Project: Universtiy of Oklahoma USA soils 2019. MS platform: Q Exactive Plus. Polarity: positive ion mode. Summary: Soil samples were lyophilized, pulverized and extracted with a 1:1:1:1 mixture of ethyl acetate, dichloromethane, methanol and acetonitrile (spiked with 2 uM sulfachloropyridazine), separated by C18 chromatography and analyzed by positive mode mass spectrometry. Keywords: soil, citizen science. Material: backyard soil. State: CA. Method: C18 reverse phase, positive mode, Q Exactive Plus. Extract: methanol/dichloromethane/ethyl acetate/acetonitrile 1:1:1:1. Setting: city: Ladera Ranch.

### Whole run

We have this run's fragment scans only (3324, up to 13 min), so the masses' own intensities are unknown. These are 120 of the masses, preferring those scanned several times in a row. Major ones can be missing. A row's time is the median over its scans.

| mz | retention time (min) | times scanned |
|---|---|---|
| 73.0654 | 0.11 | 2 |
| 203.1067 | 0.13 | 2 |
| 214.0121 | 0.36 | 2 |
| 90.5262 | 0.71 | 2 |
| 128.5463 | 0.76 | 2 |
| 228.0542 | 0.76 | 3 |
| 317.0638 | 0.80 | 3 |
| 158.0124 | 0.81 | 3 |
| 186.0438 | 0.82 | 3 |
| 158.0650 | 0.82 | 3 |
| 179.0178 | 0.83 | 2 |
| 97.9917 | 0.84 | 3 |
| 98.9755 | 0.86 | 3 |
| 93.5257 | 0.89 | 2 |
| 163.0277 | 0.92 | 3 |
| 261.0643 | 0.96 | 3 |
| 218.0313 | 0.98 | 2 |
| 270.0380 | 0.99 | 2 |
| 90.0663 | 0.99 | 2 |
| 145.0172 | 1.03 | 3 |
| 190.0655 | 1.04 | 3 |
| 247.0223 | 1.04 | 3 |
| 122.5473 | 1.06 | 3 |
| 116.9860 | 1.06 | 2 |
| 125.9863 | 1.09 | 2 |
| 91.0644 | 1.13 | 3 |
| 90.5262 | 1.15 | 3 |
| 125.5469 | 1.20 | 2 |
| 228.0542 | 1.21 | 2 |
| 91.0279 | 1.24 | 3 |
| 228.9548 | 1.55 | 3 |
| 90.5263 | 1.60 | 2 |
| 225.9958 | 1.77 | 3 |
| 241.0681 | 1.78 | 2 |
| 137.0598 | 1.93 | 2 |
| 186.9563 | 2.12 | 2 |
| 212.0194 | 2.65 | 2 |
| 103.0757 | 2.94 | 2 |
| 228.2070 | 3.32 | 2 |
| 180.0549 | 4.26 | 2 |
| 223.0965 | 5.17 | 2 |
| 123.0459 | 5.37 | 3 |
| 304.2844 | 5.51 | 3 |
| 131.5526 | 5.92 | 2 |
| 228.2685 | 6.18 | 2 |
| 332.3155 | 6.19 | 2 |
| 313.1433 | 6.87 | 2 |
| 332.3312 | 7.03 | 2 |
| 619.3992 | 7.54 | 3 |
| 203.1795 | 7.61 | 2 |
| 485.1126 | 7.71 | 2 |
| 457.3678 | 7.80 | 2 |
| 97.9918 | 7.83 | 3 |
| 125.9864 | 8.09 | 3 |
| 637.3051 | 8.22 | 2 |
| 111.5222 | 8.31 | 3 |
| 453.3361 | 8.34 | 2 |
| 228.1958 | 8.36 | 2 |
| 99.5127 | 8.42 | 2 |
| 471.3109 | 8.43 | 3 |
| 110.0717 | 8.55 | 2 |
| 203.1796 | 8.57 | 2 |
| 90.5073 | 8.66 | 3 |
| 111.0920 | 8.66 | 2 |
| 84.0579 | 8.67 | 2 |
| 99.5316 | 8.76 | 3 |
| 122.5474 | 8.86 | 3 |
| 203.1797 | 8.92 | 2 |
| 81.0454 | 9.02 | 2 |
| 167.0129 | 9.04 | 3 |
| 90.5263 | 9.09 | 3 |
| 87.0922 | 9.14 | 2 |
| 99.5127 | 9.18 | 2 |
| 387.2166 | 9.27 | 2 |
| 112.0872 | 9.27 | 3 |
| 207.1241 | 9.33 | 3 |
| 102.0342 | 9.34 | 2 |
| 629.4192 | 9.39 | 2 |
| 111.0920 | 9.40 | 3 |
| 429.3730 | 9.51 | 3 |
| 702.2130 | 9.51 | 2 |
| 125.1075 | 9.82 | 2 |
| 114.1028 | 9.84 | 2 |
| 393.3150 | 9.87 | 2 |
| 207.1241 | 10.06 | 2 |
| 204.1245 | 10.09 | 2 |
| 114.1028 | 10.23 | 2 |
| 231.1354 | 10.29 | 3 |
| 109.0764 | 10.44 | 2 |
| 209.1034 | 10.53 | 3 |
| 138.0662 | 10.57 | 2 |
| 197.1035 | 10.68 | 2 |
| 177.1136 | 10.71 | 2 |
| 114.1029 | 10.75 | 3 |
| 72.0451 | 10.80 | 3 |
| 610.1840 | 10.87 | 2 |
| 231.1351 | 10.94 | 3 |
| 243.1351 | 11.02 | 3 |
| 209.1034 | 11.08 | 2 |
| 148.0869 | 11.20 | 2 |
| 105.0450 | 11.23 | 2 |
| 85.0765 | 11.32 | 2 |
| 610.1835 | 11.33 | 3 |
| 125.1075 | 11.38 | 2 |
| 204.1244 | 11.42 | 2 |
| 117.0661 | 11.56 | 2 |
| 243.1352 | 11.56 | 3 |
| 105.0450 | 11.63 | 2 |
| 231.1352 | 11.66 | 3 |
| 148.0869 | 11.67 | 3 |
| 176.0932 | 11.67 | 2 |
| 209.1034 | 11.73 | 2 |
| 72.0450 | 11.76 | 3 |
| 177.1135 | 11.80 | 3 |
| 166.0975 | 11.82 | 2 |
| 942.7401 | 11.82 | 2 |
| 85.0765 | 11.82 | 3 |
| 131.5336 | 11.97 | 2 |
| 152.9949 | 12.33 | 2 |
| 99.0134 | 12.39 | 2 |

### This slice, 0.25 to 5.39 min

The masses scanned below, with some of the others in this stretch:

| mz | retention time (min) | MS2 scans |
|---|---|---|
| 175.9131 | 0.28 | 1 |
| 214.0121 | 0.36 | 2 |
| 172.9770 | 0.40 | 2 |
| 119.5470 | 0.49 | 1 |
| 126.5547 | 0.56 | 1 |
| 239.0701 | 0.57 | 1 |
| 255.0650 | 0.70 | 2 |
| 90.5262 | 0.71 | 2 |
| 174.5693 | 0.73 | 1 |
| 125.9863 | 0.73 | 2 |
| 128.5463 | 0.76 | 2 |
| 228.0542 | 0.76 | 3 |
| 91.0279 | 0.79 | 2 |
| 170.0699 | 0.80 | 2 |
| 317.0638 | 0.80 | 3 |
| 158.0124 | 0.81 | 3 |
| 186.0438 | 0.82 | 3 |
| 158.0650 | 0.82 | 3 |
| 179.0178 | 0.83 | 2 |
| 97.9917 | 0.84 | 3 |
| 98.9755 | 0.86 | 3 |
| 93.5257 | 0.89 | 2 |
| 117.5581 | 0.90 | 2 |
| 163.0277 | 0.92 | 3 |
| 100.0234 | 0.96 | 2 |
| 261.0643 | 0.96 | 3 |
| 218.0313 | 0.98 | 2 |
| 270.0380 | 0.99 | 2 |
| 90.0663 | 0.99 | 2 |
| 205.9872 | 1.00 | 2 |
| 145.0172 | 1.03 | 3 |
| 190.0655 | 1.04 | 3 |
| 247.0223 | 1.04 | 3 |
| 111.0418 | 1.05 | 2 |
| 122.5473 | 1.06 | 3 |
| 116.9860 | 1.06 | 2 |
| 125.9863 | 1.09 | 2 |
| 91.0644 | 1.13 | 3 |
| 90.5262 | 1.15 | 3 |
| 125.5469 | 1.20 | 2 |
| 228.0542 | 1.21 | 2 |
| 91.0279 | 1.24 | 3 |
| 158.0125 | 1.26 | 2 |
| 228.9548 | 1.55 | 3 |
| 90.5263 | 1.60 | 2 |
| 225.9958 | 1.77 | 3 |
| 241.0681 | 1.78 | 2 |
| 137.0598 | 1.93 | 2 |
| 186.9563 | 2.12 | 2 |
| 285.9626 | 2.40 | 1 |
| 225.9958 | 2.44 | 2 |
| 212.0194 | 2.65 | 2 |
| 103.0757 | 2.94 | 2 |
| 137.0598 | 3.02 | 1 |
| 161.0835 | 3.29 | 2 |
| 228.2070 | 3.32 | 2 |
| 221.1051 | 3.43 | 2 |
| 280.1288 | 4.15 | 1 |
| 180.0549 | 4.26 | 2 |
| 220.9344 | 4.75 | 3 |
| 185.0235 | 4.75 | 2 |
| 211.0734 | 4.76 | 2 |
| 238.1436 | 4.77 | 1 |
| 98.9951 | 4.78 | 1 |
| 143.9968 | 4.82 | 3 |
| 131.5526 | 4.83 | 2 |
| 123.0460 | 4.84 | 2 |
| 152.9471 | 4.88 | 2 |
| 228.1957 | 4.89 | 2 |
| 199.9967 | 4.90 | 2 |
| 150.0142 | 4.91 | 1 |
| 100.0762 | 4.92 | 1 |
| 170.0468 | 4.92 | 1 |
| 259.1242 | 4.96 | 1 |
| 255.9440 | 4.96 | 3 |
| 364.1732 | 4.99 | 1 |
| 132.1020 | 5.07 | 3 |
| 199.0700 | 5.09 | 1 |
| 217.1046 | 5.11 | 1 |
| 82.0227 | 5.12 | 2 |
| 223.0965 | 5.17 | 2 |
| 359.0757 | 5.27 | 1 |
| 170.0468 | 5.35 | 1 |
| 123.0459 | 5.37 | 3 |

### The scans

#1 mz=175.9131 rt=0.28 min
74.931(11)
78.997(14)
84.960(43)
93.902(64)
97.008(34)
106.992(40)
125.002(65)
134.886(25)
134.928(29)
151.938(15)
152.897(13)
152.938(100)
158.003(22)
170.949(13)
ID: No confident formula. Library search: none.

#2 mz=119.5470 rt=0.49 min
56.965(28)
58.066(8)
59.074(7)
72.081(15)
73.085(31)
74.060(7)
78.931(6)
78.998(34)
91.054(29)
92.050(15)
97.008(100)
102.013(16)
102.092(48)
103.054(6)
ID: No confident formula. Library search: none.

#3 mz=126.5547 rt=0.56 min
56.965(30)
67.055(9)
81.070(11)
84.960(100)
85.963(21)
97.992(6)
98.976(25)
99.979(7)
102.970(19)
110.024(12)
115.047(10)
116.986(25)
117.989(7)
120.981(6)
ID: No confident formula. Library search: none.

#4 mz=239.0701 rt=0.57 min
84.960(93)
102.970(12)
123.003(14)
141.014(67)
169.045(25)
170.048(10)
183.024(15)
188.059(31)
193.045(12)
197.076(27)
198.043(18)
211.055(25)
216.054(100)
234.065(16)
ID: Likely calcium adduct ion: CaC9H15N2O3+. (p = 0.62)

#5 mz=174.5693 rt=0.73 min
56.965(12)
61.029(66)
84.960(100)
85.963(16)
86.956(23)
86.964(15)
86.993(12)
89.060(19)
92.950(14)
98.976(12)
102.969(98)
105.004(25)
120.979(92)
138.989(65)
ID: Reads as inorganic or metal-containing ion. (p = 0.80)

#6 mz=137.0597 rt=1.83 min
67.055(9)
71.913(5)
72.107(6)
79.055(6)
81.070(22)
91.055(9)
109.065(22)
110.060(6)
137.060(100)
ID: Composition C8H9O2+; not identified further. (p = 1.00).
Peak assignments:
67.055: C5H7+ loss of C3H2O2
79.055: C6H7+ loss of C2H2O2
81.070: C6H9+ loss of C2O2
91.055: C7H7+ loss of CH2O2
109.065: C7H9O+ loss of CO
137.060: C8H9O2+ precursor

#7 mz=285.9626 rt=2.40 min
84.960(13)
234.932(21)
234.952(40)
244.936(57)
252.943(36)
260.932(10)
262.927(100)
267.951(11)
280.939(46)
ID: Reads as inorganic or metal-containing ion. (p = 0.80)

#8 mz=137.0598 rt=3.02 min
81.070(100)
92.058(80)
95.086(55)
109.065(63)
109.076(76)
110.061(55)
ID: C8H9O2+; most likely C8H8O2 as [M+H]+. No structure assigned.

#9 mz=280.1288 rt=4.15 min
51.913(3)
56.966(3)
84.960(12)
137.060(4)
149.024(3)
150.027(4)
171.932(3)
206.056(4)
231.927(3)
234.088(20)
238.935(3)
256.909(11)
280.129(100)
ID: Precursor loses C2H6O to 234.088. By mass alone: 137.060 C8H9O2+. No confident formula. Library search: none.

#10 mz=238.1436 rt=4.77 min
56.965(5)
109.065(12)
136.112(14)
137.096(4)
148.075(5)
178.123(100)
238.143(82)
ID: C13H20NO3+; most likely C13H19NO3 as [M+H]+. No structure assigned. (p = 0.87). Class: Azoles.
Peak assignments:
109.065: C7H9O+
136.112: C9H14N+
137.096: C9H13O+
148.075: C9H10NO+ loss of C4H10O2
178.123: C11H16NO+ loss of C2H4O2
238.143: C13H20NO3+ precursor

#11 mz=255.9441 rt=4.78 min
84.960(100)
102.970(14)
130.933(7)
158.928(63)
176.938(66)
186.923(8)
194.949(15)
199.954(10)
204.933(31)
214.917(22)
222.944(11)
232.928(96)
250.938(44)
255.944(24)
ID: Reads as inorganic or metal-containing ion. (p = 0.80)

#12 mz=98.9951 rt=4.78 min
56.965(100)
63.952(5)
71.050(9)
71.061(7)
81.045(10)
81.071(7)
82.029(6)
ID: Reads as inorganic or metal-containing ion. A better scan would help confirm this. (p = 0.78)

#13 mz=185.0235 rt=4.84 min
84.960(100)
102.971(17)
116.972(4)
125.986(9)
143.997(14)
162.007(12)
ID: Likely calcium adduct ion: CaC5H9N2O3+. (p = 0.93)

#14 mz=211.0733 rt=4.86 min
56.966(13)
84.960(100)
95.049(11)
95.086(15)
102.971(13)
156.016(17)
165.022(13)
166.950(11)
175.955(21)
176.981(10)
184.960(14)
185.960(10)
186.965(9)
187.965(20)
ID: Reads as inorganic or metal-containing ion. A better scan would help confirm this. (p = 0.78)

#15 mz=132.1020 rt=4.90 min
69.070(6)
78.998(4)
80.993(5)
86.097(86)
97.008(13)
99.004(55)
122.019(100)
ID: Composition C6H14NO2+; not identified further. Much of the strong signal is not assigned to this ion.

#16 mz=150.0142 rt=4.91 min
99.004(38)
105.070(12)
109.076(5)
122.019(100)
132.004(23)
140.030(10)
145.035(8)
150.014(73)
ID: Precursor loses H2O to 132.004, CO to 122.019. No confident formula. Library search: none.

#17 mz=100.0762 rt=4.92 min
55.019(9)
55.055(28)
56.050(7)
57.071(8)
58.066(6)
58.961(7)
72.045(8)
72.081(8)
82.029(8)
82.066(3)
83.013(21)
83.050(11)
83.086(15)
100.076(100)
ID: C5H10NO+; most likely C5H9NO as [M+H]+. No structure assigned. (p = 0.72).
Peak assignments:
55.019: C3H3O+ loss of C2H7N
55.055: C4H7+ loss of CH3NO
56.050: C3H6N+ loss of C2H4O
57.071: C4H9+ loss of HNCO
58.066: C3H8N+ loss of C2H2O
72.045: C3H6NO+ loss of C2H4
72.081: C4H10N+ loss of CO
82.066: C5H8N+ loss of H2O
83.050: C5H7O+ loss of NH3
100.076: C5H10NO+ precursor

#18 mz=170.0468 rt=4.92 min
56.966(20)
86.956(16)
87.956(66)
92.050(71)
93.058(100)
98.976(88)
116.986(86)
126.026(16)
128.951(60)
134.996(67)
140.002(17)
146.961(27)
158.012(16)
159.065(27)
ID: Likely calcium adduct ion: CaC4H13NO2Na+. (p = 0.53)

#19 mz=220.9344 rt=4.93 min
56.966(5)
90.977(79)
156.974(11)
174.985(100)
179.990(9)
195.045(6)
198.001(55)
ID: Reads as inorganic or metal-containing ion. (p = 0.80)

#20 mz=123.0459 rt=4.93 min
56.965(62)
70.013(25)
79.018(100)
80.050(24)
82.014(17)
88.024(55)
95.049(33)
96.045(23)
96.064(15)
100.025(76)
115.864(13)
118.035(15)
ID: By mass alone: 95.049 C6H7O+, 79.018 C5H3O+. No confident formula. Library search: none.

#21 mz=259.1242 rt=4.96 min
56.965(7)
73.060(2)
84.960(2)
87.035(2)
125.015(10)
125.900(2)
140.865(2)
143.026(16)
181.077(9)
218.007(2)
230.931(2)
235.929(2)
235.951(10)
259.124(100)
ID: Precursor loses C6H6 to 181.077. No confident formula. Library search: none.

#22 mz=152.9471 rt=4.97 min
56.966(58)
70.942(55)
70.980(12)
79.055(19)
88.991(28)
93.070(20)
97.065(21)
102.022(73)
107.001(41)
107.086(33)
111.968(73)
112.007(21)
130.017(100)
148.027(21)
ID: No confident formula. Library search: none.

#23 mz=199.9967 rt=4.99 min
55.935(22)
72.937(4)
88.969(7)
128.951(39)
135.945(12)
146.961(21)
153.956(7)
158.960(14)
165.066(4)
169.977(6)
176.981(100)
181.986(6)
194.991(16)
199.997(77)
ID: Reads as inorganic or metal-containing ion. (p = 0.80)

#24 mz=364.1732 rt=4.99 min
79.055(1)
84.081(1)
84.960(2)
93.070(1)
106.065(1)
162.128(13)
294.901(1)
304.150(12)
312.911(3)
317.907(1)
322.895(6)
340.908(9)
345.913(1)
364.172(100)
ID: By mass alone: 162.128 C11H16N+, 106.065 C7H8N+, 93.070 C7H9+, 84.081 C5H10N+, 79.055 C6H7+. No confident formula. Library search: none.

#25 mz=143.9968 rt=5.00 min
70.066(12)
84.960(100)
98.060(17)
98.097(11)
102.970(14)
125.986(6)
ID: Reads as inorganic or metal-containing ion. A better scan would help confirm this. (p = 0.78)

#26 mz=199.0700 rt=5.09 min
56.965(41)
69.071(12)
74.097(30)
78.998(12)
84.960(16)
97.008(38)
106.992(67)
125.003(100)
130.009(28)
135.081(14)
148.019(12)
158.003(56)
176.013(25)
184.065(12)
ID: Likely calcium adduct ion: CaC8H17NS+. (p = 0.52)

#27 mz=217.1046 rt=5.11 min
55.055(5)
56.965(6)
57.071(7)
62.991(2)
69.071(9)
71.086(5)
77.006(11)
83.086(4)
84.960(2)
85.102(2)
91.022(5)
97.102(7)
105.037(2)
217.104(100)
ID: By mass alone: 85.102 C6H13+, 71.086 C5H11+, 57.071 C4H9+, 55.055 C4H7+. No confident formula. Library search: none.

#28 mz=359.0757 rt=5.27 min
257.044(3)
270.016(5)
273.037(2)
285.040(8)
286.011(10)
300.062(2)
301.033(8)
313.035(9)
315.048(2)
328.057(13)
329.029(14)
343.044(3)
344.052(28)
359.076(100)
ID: [M+H]+ of C18H14O8; a weak lead is COc1cc2c(=O)oc3c(OC)c(OC)cc4c(=O)oc(c1OC)c2c34 or something close to it. (p = 0.51).
Chance of each structure for C18H14O8 [M+H]+:
COc1cc2c(=O)oc3c(OC)c(OC)cc4c(=O)oc(c1OC)c2c34 0.14
not listed 0.86
Peak assignments:
285.040: C15H9O6+ loss of C3H6O2
313.035: C16H9O7+ loss of C2H6O
328.057: C17H12O7+•
329.029: C16H9O8+ loss of C2H6
343.044: C17H11O8+ loss of CH4
344.052: C17H12O8+•
359.076: C18H15O8+ precursor

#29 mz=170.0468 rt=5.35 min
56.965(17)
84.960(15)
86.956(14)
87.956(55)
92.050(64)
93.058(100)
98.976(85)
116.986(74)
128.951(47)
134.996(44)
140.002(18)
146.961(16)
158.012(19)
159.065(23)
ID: Likely calcium adduct ion: CaC4H13NO2Na+. (p = 0.53)

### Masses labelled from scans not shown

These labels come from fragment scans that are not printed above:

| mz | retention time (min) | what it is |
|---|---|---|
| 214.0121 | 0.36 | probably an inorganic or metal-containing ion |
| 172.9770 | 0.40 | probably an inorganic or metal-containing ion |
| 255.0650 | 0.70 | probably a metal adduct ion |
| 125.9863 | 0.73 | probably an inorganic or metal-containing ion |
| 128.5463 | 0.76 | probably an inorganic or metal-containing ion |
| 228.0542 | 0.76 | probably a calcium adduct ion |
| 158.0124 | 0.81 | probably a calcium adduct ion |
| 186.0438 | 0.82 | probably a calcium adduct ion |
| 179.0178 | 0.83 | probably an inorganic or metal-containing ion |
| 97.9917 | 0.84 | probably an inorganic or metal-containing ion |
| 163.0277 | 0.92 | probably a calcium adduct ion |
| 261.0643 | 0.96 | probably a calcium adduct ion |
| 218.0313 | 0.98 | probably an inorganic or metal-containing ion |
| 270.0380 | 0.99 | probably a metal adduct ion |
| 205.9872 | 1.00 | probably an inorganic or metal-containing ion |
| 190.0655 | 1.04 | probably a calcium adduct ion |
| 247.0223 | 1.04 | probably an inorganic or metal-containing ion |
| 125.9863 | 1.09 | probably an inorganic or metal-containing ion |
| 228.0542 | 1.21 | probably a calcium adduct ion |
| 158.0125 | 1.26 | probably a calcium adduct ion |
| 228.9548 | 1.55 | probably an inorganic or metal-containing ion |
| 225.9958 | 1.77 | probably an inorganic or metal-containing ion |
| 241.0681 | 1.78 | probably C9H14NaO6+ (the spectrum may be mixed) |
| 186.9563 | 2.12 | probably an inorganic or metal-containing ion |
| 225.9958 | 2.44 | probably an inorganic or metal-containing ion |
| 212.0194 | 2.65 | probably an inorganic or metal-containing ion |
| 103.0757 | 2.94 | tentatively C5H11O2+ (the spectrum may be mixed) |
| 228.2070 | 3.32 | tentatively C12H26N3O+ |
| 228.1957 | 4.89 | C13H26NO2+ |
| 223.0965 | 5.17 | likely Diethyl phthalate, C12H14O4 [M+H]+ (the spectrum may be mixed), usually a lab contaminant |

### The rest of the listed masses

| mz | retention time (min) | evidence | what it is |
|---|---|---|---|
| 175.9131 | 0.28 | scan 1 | unknown |
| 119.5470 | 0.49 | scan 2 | unknown |
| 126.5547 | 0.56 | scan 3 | unknown |
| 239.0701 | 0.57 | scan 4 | probably a calcium adduct ion |
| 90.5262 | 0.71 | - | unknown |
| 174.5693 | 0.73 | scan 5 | probably an inorganic or metal-containing ion |
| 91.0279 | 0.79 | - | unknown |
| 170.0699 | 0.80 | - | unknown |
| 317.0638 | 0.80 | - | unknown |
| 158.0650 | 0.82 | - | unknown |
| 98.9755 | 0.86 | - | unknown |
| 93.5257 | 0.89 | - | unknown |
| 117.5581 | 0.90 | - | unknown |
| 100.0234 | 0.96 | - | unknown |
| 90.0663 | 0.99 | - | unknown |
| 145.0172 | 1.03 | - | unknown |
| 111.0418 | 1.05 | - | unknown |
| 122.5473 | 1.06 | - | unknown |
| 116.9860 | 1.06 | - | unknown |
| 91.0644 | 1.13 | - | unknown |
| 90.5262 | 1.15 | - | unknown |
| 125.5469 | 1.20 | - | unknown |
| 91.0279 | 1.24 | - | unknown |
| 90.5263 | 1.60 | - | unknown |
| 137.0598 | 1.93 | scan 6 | C8H9O2+ |
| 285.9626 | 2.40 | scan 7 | probably an inorganic or metal-containing ion |
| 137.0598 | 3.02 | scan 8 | probably C8H8O2 [M+H]+ |
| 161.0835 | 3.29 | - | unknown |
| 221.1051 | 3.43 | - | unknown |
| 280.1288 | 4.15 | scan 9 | unknown |
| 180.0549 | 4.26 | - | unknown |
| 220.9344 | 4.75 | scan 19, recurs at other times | probably an inorganic or metal-containing ion (perhaps background, or a peak's tail) |
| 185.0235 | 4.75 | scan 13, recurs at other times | probably a calcium adduct ion (perhaps background, or a peak's tail) |
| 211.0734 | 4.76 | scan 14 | probably an inorganic or metal-containing ion |
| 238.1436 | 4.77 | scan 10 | probably C13H19NO3 [M+H]+ |
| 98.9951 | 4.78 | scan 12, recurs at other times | probably an inorganic or metal-containing ion (perhaps background, or a peak's tail) |
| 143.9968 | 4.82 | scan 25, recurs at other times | probably an inorganic or metal-containing ion (perhaps background, or a peak's tail) |
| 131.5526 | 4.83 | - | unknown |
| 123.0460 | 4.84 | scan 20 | unknown |
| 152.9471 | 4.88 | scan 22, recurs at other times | unknown (perhaps background, or a peak's tail) |
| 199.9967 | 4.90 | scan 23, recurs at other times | probably an inorganic or metal-containing ion (perhaps background, or a peak's tail) |
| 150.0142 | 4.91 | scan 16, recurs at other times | unknown (perhaps background, or a peak's tail) |
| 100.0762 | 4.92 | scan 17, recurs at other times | probably C5H9NO [M+H]+ (perhaps background, or a peak's tail) |
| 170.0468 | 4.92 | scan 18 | probably a calcium adduct ion |
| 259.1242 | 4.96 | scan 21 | unknown |
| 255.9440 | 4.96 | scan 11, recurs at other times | probably an inorganic or metal-containing ion (perhaps background, or a peak's tail) |
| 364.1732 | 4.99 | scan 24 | unknown |
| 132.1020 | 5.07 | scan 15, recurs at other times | probably C6H14NO2+ (the spectrum may be mixed) (perhaps background, or a peak's tail) |
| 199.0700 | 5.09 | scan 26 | probably a calcium adduct ion |
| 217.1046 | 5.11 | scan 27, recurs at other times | unknown (perhaps background, or a peak's tail) |
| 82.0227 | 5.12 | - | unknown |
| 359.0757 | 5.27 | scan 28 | tentatively COc1cc2c(=O)oc3c(OC)c(OC)cc4c(=O)oc(c1OC)c2c34 or an isomer, C18H14O8 [M+H]+ |
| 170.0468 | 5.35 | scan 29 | probably a calcium adduct ion |
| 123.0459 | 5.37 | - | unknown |